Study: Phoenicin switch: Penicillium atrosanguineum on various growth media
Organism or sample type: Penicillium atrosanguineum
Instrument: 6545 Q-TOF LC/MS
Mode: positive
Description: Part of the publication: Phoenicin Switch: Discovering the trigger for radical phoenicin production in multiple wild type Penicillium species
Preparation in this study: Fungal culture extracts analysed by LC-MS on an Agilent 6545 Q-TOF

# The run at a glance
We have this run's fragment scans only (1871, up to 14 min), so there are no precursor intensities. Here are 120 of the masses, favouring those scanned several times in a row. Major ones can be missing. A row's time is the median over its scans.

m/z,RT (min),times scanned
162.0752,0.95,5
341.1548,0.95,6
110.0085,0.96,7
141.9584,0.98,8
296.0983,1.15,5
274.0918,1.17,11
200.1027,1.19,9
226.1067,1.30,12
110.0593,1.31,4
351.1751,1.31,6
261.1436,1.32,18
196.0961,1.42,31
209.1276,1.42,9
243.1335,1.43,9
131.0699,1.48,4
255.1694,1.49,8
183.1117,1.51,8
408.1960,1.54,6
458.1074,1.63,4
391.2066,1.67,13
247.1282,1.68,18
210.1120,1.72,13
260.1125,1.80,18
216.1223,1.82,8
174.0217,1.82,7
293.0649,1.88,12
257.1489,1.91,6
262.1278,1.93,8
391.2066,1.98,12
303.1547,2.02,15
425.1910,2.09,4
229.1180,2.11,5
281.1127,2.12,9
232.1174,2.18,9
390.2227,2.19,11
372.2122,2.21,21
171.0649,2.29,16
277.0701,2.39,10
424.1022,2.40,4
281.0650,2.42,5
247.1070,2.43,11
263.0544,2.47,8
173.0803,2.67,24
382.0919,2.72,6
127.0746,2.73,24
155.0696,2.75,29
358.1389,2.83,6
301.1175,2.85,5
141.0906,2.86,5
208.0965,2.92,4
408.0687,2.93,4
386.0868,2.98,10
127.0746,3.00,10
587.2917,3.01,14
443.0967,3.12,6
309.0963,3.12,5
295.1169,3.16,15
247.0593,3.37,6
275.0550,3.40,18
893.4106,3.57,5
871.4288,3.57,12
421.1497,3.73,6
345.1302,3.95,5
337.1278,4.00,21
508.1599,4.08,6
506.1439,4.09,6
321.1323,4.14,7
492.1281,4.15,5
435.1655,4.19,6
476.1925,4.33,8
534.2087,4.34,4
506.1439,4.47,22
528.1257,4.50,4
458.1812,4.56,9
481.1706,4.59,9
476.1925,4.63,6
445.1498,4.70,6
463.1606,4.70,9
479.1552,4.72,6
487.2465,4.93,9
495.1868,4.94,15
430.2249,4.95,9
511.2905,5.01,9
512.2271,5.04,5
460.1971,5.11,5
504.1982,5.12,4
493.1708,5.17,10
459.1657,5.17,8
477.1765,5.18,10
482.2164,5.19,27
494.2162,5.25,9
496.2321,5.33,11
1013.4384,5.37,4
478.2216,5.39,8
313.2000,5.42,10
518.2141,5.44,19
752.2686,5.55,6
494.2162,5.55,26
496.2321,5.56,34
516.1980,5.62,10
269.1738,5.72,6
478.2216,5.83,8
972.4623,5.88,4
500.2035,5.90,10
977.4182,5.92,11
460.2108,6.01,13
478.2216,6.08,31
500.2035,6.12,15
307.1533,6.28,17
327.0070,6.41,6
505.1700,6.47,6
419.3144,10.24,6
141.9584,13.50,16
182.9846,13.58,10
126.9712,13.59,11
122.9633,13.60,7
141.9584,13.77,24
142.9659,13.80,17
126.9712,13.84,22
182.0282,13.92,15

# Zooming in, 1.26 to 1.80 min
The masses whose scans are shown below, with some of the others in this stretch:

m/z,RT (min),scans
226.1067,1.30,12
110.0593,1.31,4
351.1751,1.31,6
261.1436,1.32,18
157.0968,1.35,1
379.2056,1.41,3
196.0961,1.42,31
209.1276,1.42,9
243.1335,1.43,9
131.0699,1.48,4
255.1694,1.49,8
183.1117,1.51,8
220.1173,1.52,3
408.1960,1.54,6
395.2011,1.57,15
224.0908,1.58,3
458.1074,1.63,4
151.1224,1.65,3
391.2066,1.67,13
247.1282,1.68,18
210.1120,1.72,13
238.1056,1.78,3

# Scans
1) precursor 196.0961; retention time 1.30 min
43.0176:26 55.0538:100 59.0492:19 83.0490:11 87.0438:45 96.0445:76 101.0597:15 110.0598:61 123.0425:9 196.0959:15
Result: Composition C10H14NO3+; not identified further.
Peak formulas, by exact mass: 43.0176 C2H3O+ (C8H11NO2 lost); 55.0538 C4H7+ (C6H7NO3 lost); 59.0492 C3H7O+ (C7H7NO2 lost); 83.0490 C5H7O+ (C5H7NO2 lost); 87.0438 C4H7O2+ (C6H7NO lost); 96.0445 C5H6NO+ (C5H8O2 lost); 101.0597 C5H9O2+ (C5H5NO lost); 110.0598 C6H8NO+ (C4H6O2 lost); 196.0959 C10H14NO3+ precursor

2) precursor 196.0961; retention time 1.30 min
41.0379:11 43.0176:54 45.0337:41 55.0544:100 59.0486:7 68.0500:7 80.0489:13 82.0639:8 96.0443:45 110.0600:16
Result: Composition C10H14NO3+; not identified further.
Peak formulas, by exact mass: 41.0379 C3H5+ (C7H9NO3 lost); 43.0176 C2H3O+ (C8H11NO2 lost); 45.0337 C2H5O+ (C8H9NO2 lost); 55.0544 C4H7+ (C6H7NO3 lost); 59.0486 C3H7O+ (C7H7NO2 lost); 68.0500 C4H6N+ (C6H8O3 lost); 80.0489 C5H6N+ (C5H8O3 lost); 82.0639 C5H8N+ (C5H6O3 lost); 96.0443 C5H6NO+ (C5H8O2 lost); 110.0600 C6H8NO+ (C4H6O2 lost)

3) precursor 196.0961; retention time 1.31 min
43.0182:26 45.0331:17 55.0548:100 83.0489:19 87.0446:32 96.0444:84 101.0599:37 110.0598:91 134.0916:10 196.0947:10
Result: Composition C10H14NO3+; not identified further.
Peak formulas, by exact mass: 43.0182 C2H3O+ (C8H11NO2 lost); 45.0331 C2H5O+ (C8H9NO2 lost); 55.0548 C4H7+ (C6H7NO3 lost); 83.0489 C5H7O+ (C5H7NO2 lost); 87.0446 C4H7O2+ (C6H7NO lost); 96.0444 C5H6NO+ (C5H8O2 lost); 101.0599 C5H9O2+ (C5H5NO lost); 110.0598 C6H8NO+ (C4H6O2 lost); 196.0947 C10H14NO3+ precursor
Ranked candidates for C10H13NO3 [M+H]+: 5-(4-oxo-1-pyridinyl)pentanoic acid, O=C(O)CCCCn1ccc(=O)cc1 (0.13); O=C([O-])CCCC[n+]1cccc(O)c1 (in silico) (0.03); none of these (0.84)

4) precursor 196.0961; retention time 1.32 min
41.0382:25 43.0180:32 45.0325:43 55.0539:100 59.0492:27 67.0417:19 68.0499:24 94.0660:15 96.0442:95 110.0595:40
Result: Composition C10H14NO3+; not identified further.
Peak formulas, by exact mass: 41.0382 C3H5+ (C7H9NO3 lost); 43.0180 C2H3O+ (C8H11NO2 lost); 45.0325 C2H5O+ (C8H9NO2 lost); 55.0539 C4H7+ (C6H7NO3 lost); 59.0492 C3H7O+ (C7H7NO2 lost); 68.0499 C4H6N+ (C6H8O3 lost); 94.0660 C6H8N+ (C4H6O3 lost); 96.0442 C5H6NO+ (C5H8O2 lost); 110.0595 C6H8NO+ (C4H6O2 lost)

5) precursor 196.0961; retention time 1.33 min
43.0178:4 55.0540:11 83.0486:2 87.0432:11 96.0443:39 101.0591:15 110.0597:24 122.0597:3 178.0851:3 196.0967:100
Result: Composition C10H14NO3+; not identified further.
Peak formulas, by exact mass: 43.0178 C2H3O+ (C8H11NO2 lost); 55.0540 C4H7+ (C6H7NO3 lost); 83.0486 C5H7O+ (C5H7NO2 lost); 87.0432 C4H7O2+ (C6H7NO lost); 96.0443 C5H6NO+ (C5H8O2 lost); 101.0591 C5H9O2+ (C5H5NO lost); 110.0597 C6H8NO+ (C4H6O2 lost); 122.0597 C7H8NO+ (C3H6O2 lost); 178.0851 C10H12NO2+ (H2O lost); 196.0967 C10H14NO3+ precursor
Ranked candidates for C10H13NO3 [M+H]+: 5-(4-oxo-1-pyridinyl)pentanoic acid, O=C(O)CCCCn1ccc(=O)cc1 (0.14); O=C([O-])CCCC[n+]1cccc(O)c1 (in silico) (0.03); none of these (0.83)

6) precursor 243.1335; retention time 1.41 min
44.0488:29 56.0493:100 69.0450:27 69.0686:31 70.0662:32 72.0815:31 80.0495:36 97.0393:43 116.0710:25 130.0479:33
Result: Ion formula probably C11H19N2O4+.
Peak formulas, by exact mass: 44.0488 C2H6N+ (C9H13NO4 lost); 56.0493 C3H6N+ (C8H13NO4 lost); 69.0450 C3H5N2+ (C8H14O4 lost); 69.0686 C5H9+ (C6H10N2O4 lost); 72.0815 C4H10N+ (C7H9NO4 lost); 80.0495 C5H6N+ (C6H13NO4 lost); 97.0393 C4H5N2O+ (C7H14O3 lost); 116.0710 C5H10NO2+ (C6H9NO2 lost)

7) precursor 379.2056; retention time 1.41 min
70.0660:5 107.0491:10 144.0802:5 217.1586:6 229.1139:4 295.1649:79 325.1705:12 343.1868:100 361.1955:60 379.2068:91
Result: C16H31N2O8+; most likely C16H30N2O8 as [M+H]+. No structure assigned. Likely class: Carboxylic acids and derivatives. This scan alone may not settle the call.
Peak formulas, by exact mass: 70.0660 C4H8N+; 107.0491 C7H7O+; 144.0802 C10H10N+; 217.1586 C15H21O+; 295.1649 C15H23N2O4+; 343.1868 C16H27N2O6+ (2 H2O lost); 361.1955 C16H29N2O7+ (H2O lost); 379.2068 C16H31N2O8+ precursor
Ranked candidates for C16H30N2O8 [M+H]+: CC(C)C(NC(=O)C(NCC(=O)C(O)C(O)C(O)CO)C(C)C)C(=O)O (in silico) (0.14); CC(C)C(NC(=O)C(NCC1(O)OCC(O)C(O)C1O)C(C)C)C(=O)O (in silico) (0.04); none of these (0.82)

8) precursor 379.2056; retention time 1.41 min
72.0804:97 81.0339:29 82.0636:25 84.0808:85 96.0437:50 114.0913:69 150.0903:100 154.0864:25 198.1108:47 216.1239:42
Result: C16H31N2O8+; most likely C16H30N2O8 as [M+H]+. No structure assigned. Likely class: Carboxylic acids and derivatives. This scan alone may not settle the call.
Peak formulas, by exact mass: 72.0804 C4H10N+; 81.0339 C5H5O+; 84.0808 C5H10N+; 96.0437 C5H6NO+; 114.0913 C6H12NO+; 150.0903 C9H12NO+; 154.0864 C8H12NO2+; 198.1108 C10H16NO3+ (C6H15NO5 lost); 216.1239 C10H18NO4+ (C6H13NO4 lost)
Ranked candidates for C16H30N2O8 [M+H]+: CC(C)C(NC(=O)C(NCC(=O)C(O)C(O)C(O)CO)C(C)C)C(=O)O (in silico) (0.14); CC(C)C(NC(=O)C(NCC1(O)OCC(O)C(O)C1O)C(C)C)C(=O)O (in silico) (0.04); none of these (0.82)

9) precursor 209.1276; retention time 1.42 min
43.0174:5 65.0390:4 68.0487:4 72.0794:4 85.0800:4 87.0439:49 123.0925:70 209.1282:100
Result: Composition C11H17N2O2+; not identified further.

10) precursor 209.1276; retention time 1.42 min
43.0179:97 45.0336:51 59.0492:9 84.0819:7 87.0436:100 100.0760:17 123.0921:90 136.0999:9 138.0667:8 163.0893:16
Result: Composition C11H17N2O2+; not identified further. This scan alone may not settle the call.
Peak formulas, by exact mass: 43.0179 C2H3O+ (C9H14N2O lost); 45.0336 C2H5O+ (C9H12N2O lost); 59.0492 C3H7O+ (C8H10N2O lost); 87.0436 C4H7O2+ (C7H10N2 lost); 100.0760 C5H10NO+ (C6H7NO lost); 123.0921 C7H11N2+ (C4H6O2 lost)

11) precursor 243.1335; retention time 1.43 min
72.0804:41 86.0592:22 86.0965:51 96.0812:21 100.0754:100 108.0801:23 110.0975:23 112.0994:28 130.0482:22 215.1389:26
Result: C11H19N2O4+; most likely C11H18N2O4 as [M+H]+. No structure assigned.
Peak formulas, by exact mass: 72.0804 C4H10N+ (C7H9NO4 lost); 86.0592 C4H8NO+ (C7H11NO3 lost); 86.0965 C5H12N+ (C6H7NO4 lost); 96.0812 C6H10N+ (C5H9NO4 lost); 100.0754 C5H10NO+ (C6H9NO3 lost); 108.0801 C7H10N+ (C4H9NO4 lost); 215.1389 C10H19N2O3+ (CO lost)

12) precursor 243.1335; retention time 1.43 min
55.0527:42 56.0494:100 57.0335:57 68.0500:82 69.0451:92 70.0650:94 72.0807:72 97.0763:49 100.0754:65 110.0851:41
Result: Ion formula probably C11H19N2O4+.
Peak formulas, by exact mass: 56.0494 C3H6N+ (C8H13NO4 lost); 57.0335 C3H5O+ (C8H14N2O3 lost); 68.0500 C4H6N+ (C7H13NO4 lost); 69.0451 C3H5N2+ (C8H14O4 lost); 70.0650 C4H8N+ (C7H11NO4 lost); 72.0807 C4H10N+ (C7H9NO4 lost); 97.0763 C5H9N2+ (C6H10O4 lost); 100.0754 C5H10NO+ (C6H9NO3 lost)
Ranked candidates for C11H18N2O4 [M+H]+: 4-ethyl-6-(morpholin-4-ylmethyl)morpholine-2,3-dione, CCN1CC(CN2CCOCC2)OC(=O)C1=O (0.38); none of these (0.62)

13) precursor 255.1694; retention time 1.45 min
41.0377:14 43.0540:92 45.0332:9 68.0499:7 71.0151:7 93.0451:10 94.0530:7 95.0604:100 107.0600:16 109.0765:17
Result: Composition C13H23N2O3+; not identified further. This scan alone may not settle the call.
Peak formulas, by exact mass: 41.0377 C3H5+; 43.0540 C3H7+; 45.0332 C2H5O+; 68.0499 C4H6N+ (C9H17NO3 lost); 93.0451 C5H5N2+ (C8H18O3 lost); 95.0604 C5H7N2+ (C8H16O3 lost); 107.0600 C6H7N2+ (C7H16O3 lost); 109.0765 C6H9N2+ (C7H14O3 lost)

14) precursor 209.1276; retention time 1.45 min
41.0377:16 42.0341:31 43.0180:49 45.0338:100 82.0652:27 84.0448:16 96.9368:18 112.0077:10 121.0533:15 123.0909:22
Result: Composition C11H17N2O2+; not identified further. This scan alone may not settle the call.
Peak formulas, by exact mass: 41.0377 C3H5+ (C8H12N2O2 lost); 42.0341 C2H4N+ (C9H13NO2 lost); 43.0180 C2H3O+ (C9H14N2O lost); 45.0338 C2H5O+ (C9H12N2O lost); 82.0652 C5H8N+ (C6H9NO2 lost); 84.0448 C4H6NO+ (C7H11NO lost); 123.0909 C7H11N2+ (C4H6O2 lost)

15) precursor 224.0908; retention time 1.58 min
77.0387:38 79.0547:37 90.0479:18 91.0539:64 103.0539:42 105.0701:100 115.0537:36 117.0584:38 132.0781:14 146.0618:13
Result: C11H14NO4+; most likely C11H13NO4 as [M+H]+. No structure assigned.
Peak formulas, by exact mass: 77.0387 C6H5+ (C5H9NO4 lost); 79.0547 C6H7+ (C5H7NO4 lost); 91.0539 C7H7+ (C4H7NO4 lost); 103.0539 C8H7+ (C3H7NO4 lost); 105.0701 C8H9+ (C3H5NO4 lost); 115.0537 C9H7+ (C2H7NO4 lost)

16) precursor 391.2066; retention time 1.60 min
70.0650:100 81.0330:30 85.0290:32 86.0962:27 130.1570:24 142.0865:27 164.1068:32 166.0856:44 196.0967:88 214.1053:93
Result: C17H31N2O8+; most likely C17H30N2O8 as [M+H]+. No structure assigned. Likely class: Carboxylic acids and derivatives. This scan alone may not settle the call.
Peak formulas, by exact mass: 70.0650 C4H8N+; 81.0330 C5H5O+; 85.0290 C4H5O2+; 86.0962 C5H12N+; 142.0865 C7H12NO2+; 164.1068 C10H14NO+; 166.0856 C9H12NO2+; 196.0967 C10H14NO3+ (C7H17NO5 lost)
Ranked candidates for C17H30N2O8 [M+H]+: CC(C)CC(NC(=O)C1CCCN1CC(=O)C(O)C(O)C(O)CO)C(=O)O (in silico) (0.10); none of these (0.90)

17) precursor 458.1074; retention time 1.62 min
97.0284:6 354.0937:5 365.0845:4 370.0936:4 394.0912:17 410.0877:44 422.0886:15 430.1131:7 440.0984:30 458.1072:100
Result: Losses from the precursor: H2O to 440.0984, CO to 430.1131, 2 H2O to 422.0886, CH2O2 + H2O to 394.0912. Formula candidates: C17H25NNaO10S+, score 0.42.

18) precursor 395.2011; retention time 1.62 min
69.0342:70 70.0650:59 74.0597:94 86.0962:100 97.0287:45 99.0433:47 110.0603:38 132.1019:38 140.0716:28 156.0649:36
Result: C16H31N2O9+; most likely C16H30N2O9 as [M+H]+. No structure assigned. This scan alone may not settle the call.
Peak formulas, by exact mass: 69.0342 C4H5O+; 70.0650 C4H8N+; 74.0597 C3H8NO+; 86.0962 C5H12N+; 97.0287 C5H5O2+; 99.0433 C5H7O2+; 110.0603 C6H8NO+; 132.1019 C6H14NO2+; 156.0649 C7H10NO3+

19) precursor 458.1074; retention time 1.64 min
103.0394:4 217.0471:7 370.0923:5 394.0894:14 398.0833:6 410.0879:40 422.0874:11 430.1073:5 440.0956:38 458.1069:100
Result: Losses from the precursor: H2O to 440.0956, 2 H2O to 422.0874, CH2O2 + H2O to 394.0894. Fragments with one fitting formula: 103.0394 C4H7O3+. Formula candidates: C14H24N3O12S+, score 0.11.

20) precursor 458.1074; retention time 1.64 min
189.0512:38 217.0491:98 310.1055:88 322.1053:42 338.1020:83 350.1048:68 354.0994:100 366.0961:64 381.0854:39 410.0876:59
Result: Unassigned.

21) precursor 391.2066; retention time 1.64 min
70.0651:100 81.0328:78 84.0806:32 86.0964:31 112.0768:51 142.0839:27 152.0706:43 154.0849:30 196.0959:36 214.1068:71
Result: C17H31N2O8+; most likely C17H30N2O8 as [M+H]+. No structure assigned. Likely class: Carboxylic acids and derivatives. This scan alone may not settle the call.
Peak formulas, by exact mass: 70.0651 C4H8N+; 81.0328 C5H5O+; 84.0806 C5H10N+; 86.0964 C5H12N+; 152.0706 C8H10NO2+; 154.0849 C8H12NO2+; 196.0959 C10H14NO3+ (C7H17NO5 lost); 214.1068 C10H16NO4+ (C7H15NO4 lost)
Ranked candidates for C17H30N2O8 [M+H]+: CC(C)CC(NC(=O)C1CCCN1CC(=O)C(O)C(O)C(O)CO)C(=O)O (in silico) (0.10); none of these (0.90)

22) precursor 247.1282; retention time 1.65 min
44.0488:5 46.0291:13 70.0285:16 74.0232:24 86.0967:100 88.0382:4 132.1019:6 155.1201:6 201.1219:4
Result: Tentatively beta-Aspartylleucine, CC(C)CC(NC(=O)CC(N)C(=O)O)C(=O)O or a related isomer (C10H18N2O5, [M+H]+).
Peak formulas, by exact mass: 44.0488 C2H6N+; 46.0291 CH4NO+; 70.0285 C3H4NO+ (C7H15NO4 lost); 74.0232 C2H4NO2+ (C8H15NO3 lost); 86.0967 C5H12N+ (C5H7NO5 lost); 88.0382 C3H6NO2+ (C7H13NO3 lost); 132.1019 C6H14NO2+ (C4H5NO3 lost); 201.1219 C9H17N2O3+ (CH2O2 lost)

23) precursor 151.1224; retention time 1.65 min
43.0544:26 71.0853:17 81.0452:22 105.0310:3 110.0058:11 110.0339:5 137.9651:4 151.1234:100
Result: Composition C9H15N2+; not identified further.
Peak formulas, by exact mass: 43.0544 C3H7+ (C6H8N2 lost); 71.0853 C5H11+ (C4H4N2 lost); 81.0452 C4H5N2+ (C5H10 lost); 151.1234 C9H15N2+ precursor
Ranked candidates for C9H15N2 [M]+: 1-pentylpyridazin-1-ium, CCCCC[n+]1ccccn1 (0.18); 1-pentylpyrazin-1-ium, CCCCC[n+]1ccncc1 (0.17); 1-(3-methylbutyl)pyrazin-1-ium, CC(C)CC[n+]1ccncc1 (0.09); 1-pentylpyrimidin-1-ium, CCCCC[n+]1cccnc1 (0.05); none of these (0.51)

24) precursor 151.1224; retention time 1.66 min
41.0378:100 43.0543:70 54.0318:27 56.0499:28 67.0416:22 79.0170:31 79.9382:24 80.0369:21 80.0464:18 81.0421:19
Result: Ion formula probably C9H15N2+.
Peak formulas, by exact mass: 41.0378 C3H5+ (C6H10N2 lost); 43.0543 C3H7+ (C6H8N2 lost); 56.0499 C3H6N+ (C6H9N lost); 80.0369 C4H4N2+•

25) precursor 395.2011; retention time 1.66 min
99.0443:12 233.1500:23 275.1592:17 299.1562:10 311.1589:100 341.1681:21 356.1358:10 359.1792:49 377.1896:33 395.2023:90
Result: C16H31N2O9+; most likely C16H30N2O9 as [M+H]+. No structure assigned.
Peak formulas, by exact mass: 99.0443 C5H7O2+; 233.1500 C10H21N2O4+ (C6H10O5 lost); 275.1592 C12H23N2O5+ (C4H8O4 lost); 311.1589 C15H23N2O5+; 341.1681 C16H25N2O6+ (3 H2O lost); 359.1792 C16H27N2O7+ (2 H2O lost); 377.1896 C16H29N2O8+ (H2O lost); 395.2023 C16H31N2O9+ precursor

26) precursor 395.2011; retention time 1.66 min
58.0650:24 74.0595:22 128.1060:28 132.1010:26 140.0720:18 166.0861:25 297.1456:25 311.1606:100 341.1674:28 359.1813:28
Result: C16H31N2O9+; most likely C16H30N2O9 as [M+H]+. No structure assigned. This scan alone may not settle the call.
Peak formulas, by exact mass: 58.0650 C3H8N+; 74.0595 C3H8NO+; 128.1060 C7H14NO+; 132.1010 C6H14NO2+; 166.0861 C9H12NO2+; 297.1456 C14H21N2O5+; 311.1606 C15H23N2O5+; 359.1813 C16H27N2O7+ (2 H2O lost)

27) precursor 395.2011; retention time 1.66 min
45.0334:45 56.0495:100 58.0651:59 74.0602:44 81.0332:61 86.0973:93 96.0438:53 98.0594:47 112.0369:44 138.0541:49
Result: C16H31N2O9+; most likely C16H30N2O9 as [M+H]+. No structure assigned. This scan alone may not settle the call.
Peak formulas, by exact mass: 45.0334 C2H5O+; 56.0495 C3H6N+; 58.0651 C3H8N+; 74.0602 C3H8NO+; 81.0332 C5H5O+; 86.0973 C5H12N+; 96.0438 C5H6NO+; 98.0594 C5H8NO+; 138.0541 C7H8NO2+

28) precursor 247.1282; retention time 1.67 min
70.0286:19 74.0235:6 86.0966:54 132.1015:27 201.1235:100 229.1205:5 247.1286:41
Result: C10H19N2O5+; most likely C10H18N2O5 as [M+H]+. No structure assigned.
Peak formulas, by exact mass: 70.0286 C3H4NO+ (C7H15NO4 lost); 74.0235 C2H4NO2+ (C8H15NO3 lost); 86.0966 C5H12N+ (C5H7NO5 lost); 132.1015 C6H14NO2+ (C4H5NO3 lost); 201.1235 C9H17N2O3+ (CH2O2 lost); 247.1286 C10H19N2O5+ precursor
Ranked candidates for C10H18N2O5 [M+H]+: beta-Aspartylleucine, CC(C)CC(NC(=O)CC(N)C(=O)O)C(=O)O (0.43); Asp-Ile, CCC(C)C(NC(=O)C(N)CC(=O)O)C(=O)O (0.03); none of these (0.54)

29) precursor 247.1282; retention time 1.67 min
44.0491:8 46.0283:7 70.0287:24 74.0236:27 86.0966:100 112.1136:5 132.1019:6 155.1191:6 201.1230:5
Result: Tentatively beta-Aspartylleucine, CC(C)CC(NC(=O)CC(N)C(=O)O)C(=O)O or a related isomer (C10H18N2O5, [M+H]+).
Peak formulas, by exact mass: 44.0491 C2H6N+; 46.0283 CH4NO+; 70.0287 C3H4NO+ (C7H15NO4 lost); 74.0236 C2H4NO2+ (C8H15NO3 lost); 86.0966 C5H12N+ (C5H7NO5 lost); 132.1019 C6H14NO2+ (C4H5NO3 lost); 201.1230 C9H17N2O3+ (CH2O2 lost)

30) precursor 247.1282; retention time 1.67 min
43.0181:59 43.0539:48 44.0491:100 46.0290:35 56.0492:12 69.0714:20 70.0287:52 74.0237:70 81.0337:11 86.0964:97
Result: C10H19N2O5+; most likely C10H18N2O5 as [M+H]+. No structure assigned. Likely class: Carboxylic acids and derivatives.
Peak formulas, by exact mass: 43.0181 C2H3O+; 43.0539 C3H7+; 44.0491 C2H6N+; 46.0290 CH4NO+; 56.0492 C3H6N+ (C7H13NO5 lost); 70.0287 C3H4NO+ (C7H15NO4 lost); 74.0237 C2H4NO2+ (C8H15NO3 lost); 81.0337 C5H5O+ (C5H14N2O4 lost); 86.0964 C5H12N+ (C5H7NO5 lost)
Ranked candidates for C10H18N2O5 [M+H]+: beta-Aspartylleucine, CC(C)CC(NC(=O)CC(N)C(=O)O)C(=O)O (0.38); Leu-Asp, CC(C)CC(N)C(=O)NC(CC(=O)O)C(=O)O (0.04); none of these (0.58)

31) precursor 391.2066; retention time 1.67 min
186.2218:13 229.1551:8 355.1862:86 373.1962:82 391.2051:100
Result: C17H31N2O8+; most likely C17H30N2O8 as [M+H]+. No structure assigned.
Peak formulas, by exact mass: 186.2218 C12H28N+; 229.1551 C11H21N2O3+ (C6H10O5 lost); 355.1862 C17H27N2O6+ (2 H2O lost); 373.1962 C17H29N2O7+ (H2O lost); 391.2051 C17H31N2O8+ precursor

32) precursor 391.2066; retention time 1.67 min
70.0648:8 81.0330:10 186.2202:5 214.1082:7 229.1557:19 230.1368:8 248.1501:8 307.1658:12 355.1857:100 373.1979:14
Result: C17H31N2O8+; most likely C17H30N2O8 as [M+H]+. No structure assigned. Likely class: Carboxylic acids and derivatives.
Peak formulas, by exact mass: 70.0648 C4H8N+; 81.0330 C5H5O+; 186.2202 C12H28N+; 214.1082 C10H16NO4+ (C7H15NO4 lost); 229.1557 C11H21N2O3+ (C6H10O5 lost); 230.1368 C11H20NO4+ (C6H11NO4 lost); 248.1501 C11H22NO5+ (C6H9NO3 lost); 307.1658 C16H23N2O4+; 355.1857 C17H27N2O6+ (2 H2O lost); 373.1979 C17H29N2O7+ (H2O lost)

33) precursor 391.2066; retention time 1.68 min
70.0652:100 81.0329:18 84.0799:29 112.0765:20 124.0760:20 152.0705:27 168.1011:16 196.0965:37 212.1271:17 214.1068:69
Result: C17H31N2O8+; most likely C17H30N2O8 as [M+H]+. No structure assigned. Likely class: Carboxylic acids and derivatives. This scan alone may not settle the call.
Peak formulas, by exact mass: 70.0652 C4H8N+; 81.0329 C5H5O+; 84.0799 C5H10N+; 112.0765 C6H10NO+; 124.0760 C7H10NO+; 152.0705 C8H10NO2+; 168.1011 C9H14NO2+; 196.0965 C10H14NO3+ (C7H17NO5 lost); 212.1271 C11H18NO3+ (C6H13NO5 lost); 214.1068 C10H16NO4+ (C7H15NO4 lost)
Ranked candidates for C17H30N2O8 [M+H]+: CC(C)CC(NC(=O)C1CCCN1CC(=O)C(O)C(O)C(O)CO)C(=O)O (in silico) (0.10); none of these (0.90)

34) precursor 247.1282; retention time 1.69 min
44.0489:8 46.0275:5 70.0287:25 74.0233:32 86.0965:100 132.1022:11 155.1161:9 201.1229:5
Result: Tentatively beta-Aspartylleucine, CC(C)CC(NC(=O)CC(N)C(=O)O)C(=O)O or a related isomer (C10H18N2O5, [M+H]+).
Peak formulas, by exact mass: 44.0489 C2H6N+; 70.0287 C3H4NO+ (C7H15NO4 lost); 74.0233 C2H4NO2+ (C8H15NO3 lost); 86.0965 C5H12N+ (C5H7NO5 lost); 132.1022 C6H14NO2+ (C4H5NO3 lost); 201.1229 C9H17N2O3+ (CH2O2 lost)

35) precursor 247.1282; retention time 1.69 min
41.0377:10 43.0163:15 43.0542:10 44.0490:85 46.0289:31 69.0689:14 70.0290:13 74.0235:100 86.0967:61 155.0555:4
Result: C10H19N2O5+; most likely C10H18N2O5 as [M+H]+. No structure assigned. Likely class: Carboxylic acids and derivatives.
Peak formulas, by exact mass: 41.0377 C3H5+; 43.0542 C3H7+; 44.0490 C2H6N+; 46.0289 CH4NO+; 69.0689 C5H9+ (C5H10N2O5 lost); 70.0290 C3H4NO+ (C7H15NO4 lost); 74.0235 C2H4NO2+ (C8H15NO3 lost); 86.0967 C5H12N+ (C5H7NO5 lost)
Ranked candidates for C10H18N2O5 [M+H]+: beta-Aspartylleucine, CC(C)CC(NC(=O)CC(N)C(=O)O)C(=O)O (0.38); Leu-Asp, CC(C)CC(N)C(=O)NC(CC(=O)O)C(=O)O (0.04); none of these (0.58)

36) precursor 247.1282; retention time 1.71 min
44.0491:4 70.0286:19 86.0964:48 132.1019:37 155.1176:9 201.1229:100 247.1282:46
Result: C10H19N2O5+; most likely C10H18N2O5 as [M+H]+. No structure assigned.
Peak formulas, by exact mass: 44.0491 C2H6N+; 70.0286 C3H4NO+ (C7H15NO4 lost); 86.0964 C5H12N+ (C5H7NO5 lost); 132.1019 C6H14NO2+ (C4H5NO3 lost); 155.1176 C8H15N2O+ (C2H4O4 lost); 201.1229 C9H17N2O3+ (CH2O2 lost); 247.1282 C10H19N2O5+ precursor
Ranked candidates for C10H18N2O5 [M+H]+: beta-Aspartylleucine, CC(C)CC(NC(=O)CC(N)C(=O)O)C(=O)O (0.43); Asp-Ile, CCC(C)C(NC(=O)C(N)CC(=O)O)C(=O)O (0.03); none of these (0.54)

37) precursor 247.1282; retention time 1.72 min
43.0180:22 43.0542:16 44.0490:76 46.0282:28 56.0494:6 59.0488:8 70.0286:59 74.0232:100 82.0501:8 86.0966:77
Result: C10H19N2O5+; most likely C10H18N2O5 as [M+H]+. No structure assigned. Likely class: Carboxylic acids and derivatives.
Peak formulas, by exact mass: 43.0180 C2H3O+; 43.0542 C3H7+; 44.0490 C2H6N+; 46.0282 CH4NO+; 56.0494 C3H6N+ (C7H13NO5 lost); 59.0488 C3H7O+ (C7H12N2O4 lost); 70.0286 C3H4NO+ (C7H15NO4 lost); 74.0232 C2H4NO2+ (C8H15NO3 lost); 86.0966 C5H12N+ (C5H7NO5 lost)
Ranked candidates for C10H18N2O5 [M+H]+: beta-Aspartylleucine, CC(C)CC(NC(=O)CC(N)C(=O)O)C(=O)O (0.38); Leu-Asp, CC(C)CC(N)C(=O)NC(CC(=O)O)C(=O)O (0.04); none of these (0.58)

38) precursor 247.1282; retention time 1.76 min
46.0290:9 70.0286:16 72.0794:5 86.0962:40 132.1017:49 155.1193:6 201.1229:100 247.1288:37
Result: C10H19N2O5+; most likely C10H18N2O5 as [M+H]+. No structure assigned.
Peak formulas, by exact mass: 46.0290 CH4NO+; 70.0286 C3H4NO+ (C7H15NO4 lost); 86.0962 C5H12N+ (C5H7NO5 lost); 132.1017 C6H14NO2+ (C4H5NO3 lost); 201.1229 C9H17N2O3+ (CH2O2 lost); 247.1288 C10H19N2O5+ precursor
Ranked candidates for C10H18N2O5 [M+H]+: beta-Aspartylleucine, CC(C)CC(NC(=O)CC(N)C(=O)O)C(=O)O (0.43); Asp-Ile, CCC(C)C(NC(=O)C(N)CC(=O)O)C(=O)O (0.03); none of these (0.54)

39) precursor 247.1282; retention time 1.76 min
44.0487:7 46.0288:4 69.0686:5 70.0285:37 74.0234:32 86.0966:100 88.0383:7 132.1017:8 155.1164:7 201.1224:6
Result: C10H19N2O5+; most likely C10H18N2O5 as [M+H]+. No structure assigned.
Peak formulas, by exact mass: 44.0487 C2H6N+; 46.0288 CH4NO+; 69.0686 C5H9+ (C5H10N2O5 lost); 70.0285 C3H4NO+ (C7H15NO4 lost); 74.0234 C2H4NO2+ (C8H15NO3 lost); 86.0966 C5H12N+ (C5H7NO5 lost); 88.0383 C3H6NO2+ (C7H13NO3 lost); 132.1017 C6H14NO2+ (C4H5NO3 lost); 155.1164 C8H15N2O+ (C2H4O4 lost); 201.1224 C9H17N2O3+ (CH2O2 lost)
Ranked candidates for C10H18N2O5 [M+H]+: beta-Aspartylleucine, CC(C)CC(NC(=O)CC(N)C(=O)O)C(=O)O (0.43); Asp-Ile, CCC(C)C(NC(=O)C(N)CC(=O)O)C(=O)O (0.03); none of these (0.54)

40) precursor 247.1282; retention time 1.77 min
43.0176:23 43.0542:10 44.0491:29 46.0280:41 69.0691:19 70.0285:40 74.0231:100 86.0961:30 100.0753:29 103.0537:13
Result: C10H19N2O5+; most likely C10H18N2O5 as [M+H]+. No structure assigned. Likely class: Carboxylic acids and derivatives.
Peak formulas, by exact mass: 43.0176 C2H3O+; 43.0542 C3H7+; 44.0491 C2H6N+; 46.0280 CH4NO+; 69.0691 C5H9+ (C5H10N2O5 lost); 70.0285 C3H4NO+ (C7H15NO4 lost); 74.0231 C2H4NO2+ (C8H15NO3 lost); 86.0961 C5H12N+ (C5H7NO5 lost); 100.0753 C5H10NO+ (C5H9NO4 lost); 103.0537 C8H7+
Ranked candidates for C10H18N2O5 [M+H]+: beta-Aspartylleucine, CC(C)CC(NC(=O)CC(N)C(=O)O)C(=O)O (0.38); Leu-Asp, CC(C)CC(N)C(=O)NC(CC(=O)O)C(=O)O (0.04); none of these (0.58)

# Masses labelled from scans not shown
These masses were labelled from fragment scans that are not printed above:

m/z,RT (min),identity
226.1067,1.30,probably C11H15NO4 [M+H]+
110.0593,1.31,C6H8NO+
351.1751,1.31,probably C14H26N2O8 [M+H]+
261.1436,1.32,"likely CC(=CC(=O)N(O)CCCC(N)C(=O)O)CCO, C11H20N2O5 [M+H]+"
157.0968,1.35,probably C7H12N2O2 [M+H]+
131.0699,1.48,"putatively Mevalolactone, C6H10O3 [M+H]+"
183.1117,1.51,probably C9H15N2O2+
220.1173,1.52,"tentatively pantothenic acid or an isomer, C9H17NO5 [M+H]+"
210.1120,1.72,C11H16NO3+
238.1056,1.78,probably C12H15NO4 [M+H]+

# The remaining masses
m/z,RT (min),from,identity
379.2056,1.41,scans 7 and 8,probably C16H30N2O8 [M+H]+
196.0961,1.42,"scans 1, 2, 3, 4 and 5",C10H14NO3+
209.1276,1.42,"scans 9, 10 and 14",probably C11H17N2O2+
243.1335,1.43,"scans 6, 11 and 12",probably C11H18N2O4 [M+H]+
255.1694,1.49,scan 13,probably C13H23N2O3+
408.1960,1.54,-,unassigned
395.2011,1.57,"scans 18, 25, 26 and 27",probably C16H30N2O9 [M+H]+
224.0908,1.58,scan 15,probably C11H13NO4 [M+H]+
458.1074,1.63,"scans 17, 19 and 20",unassigned
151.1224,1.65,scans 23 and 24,C9H15N2+
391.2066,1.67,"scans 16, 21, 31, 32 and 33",probably C17H30N2O8 [M+H]+
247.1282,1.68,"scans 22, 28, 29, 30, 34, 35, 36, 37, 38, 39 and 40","tentatively beta-Aspartylleucine or an isomer, C10H18N2O5 [M+H]+"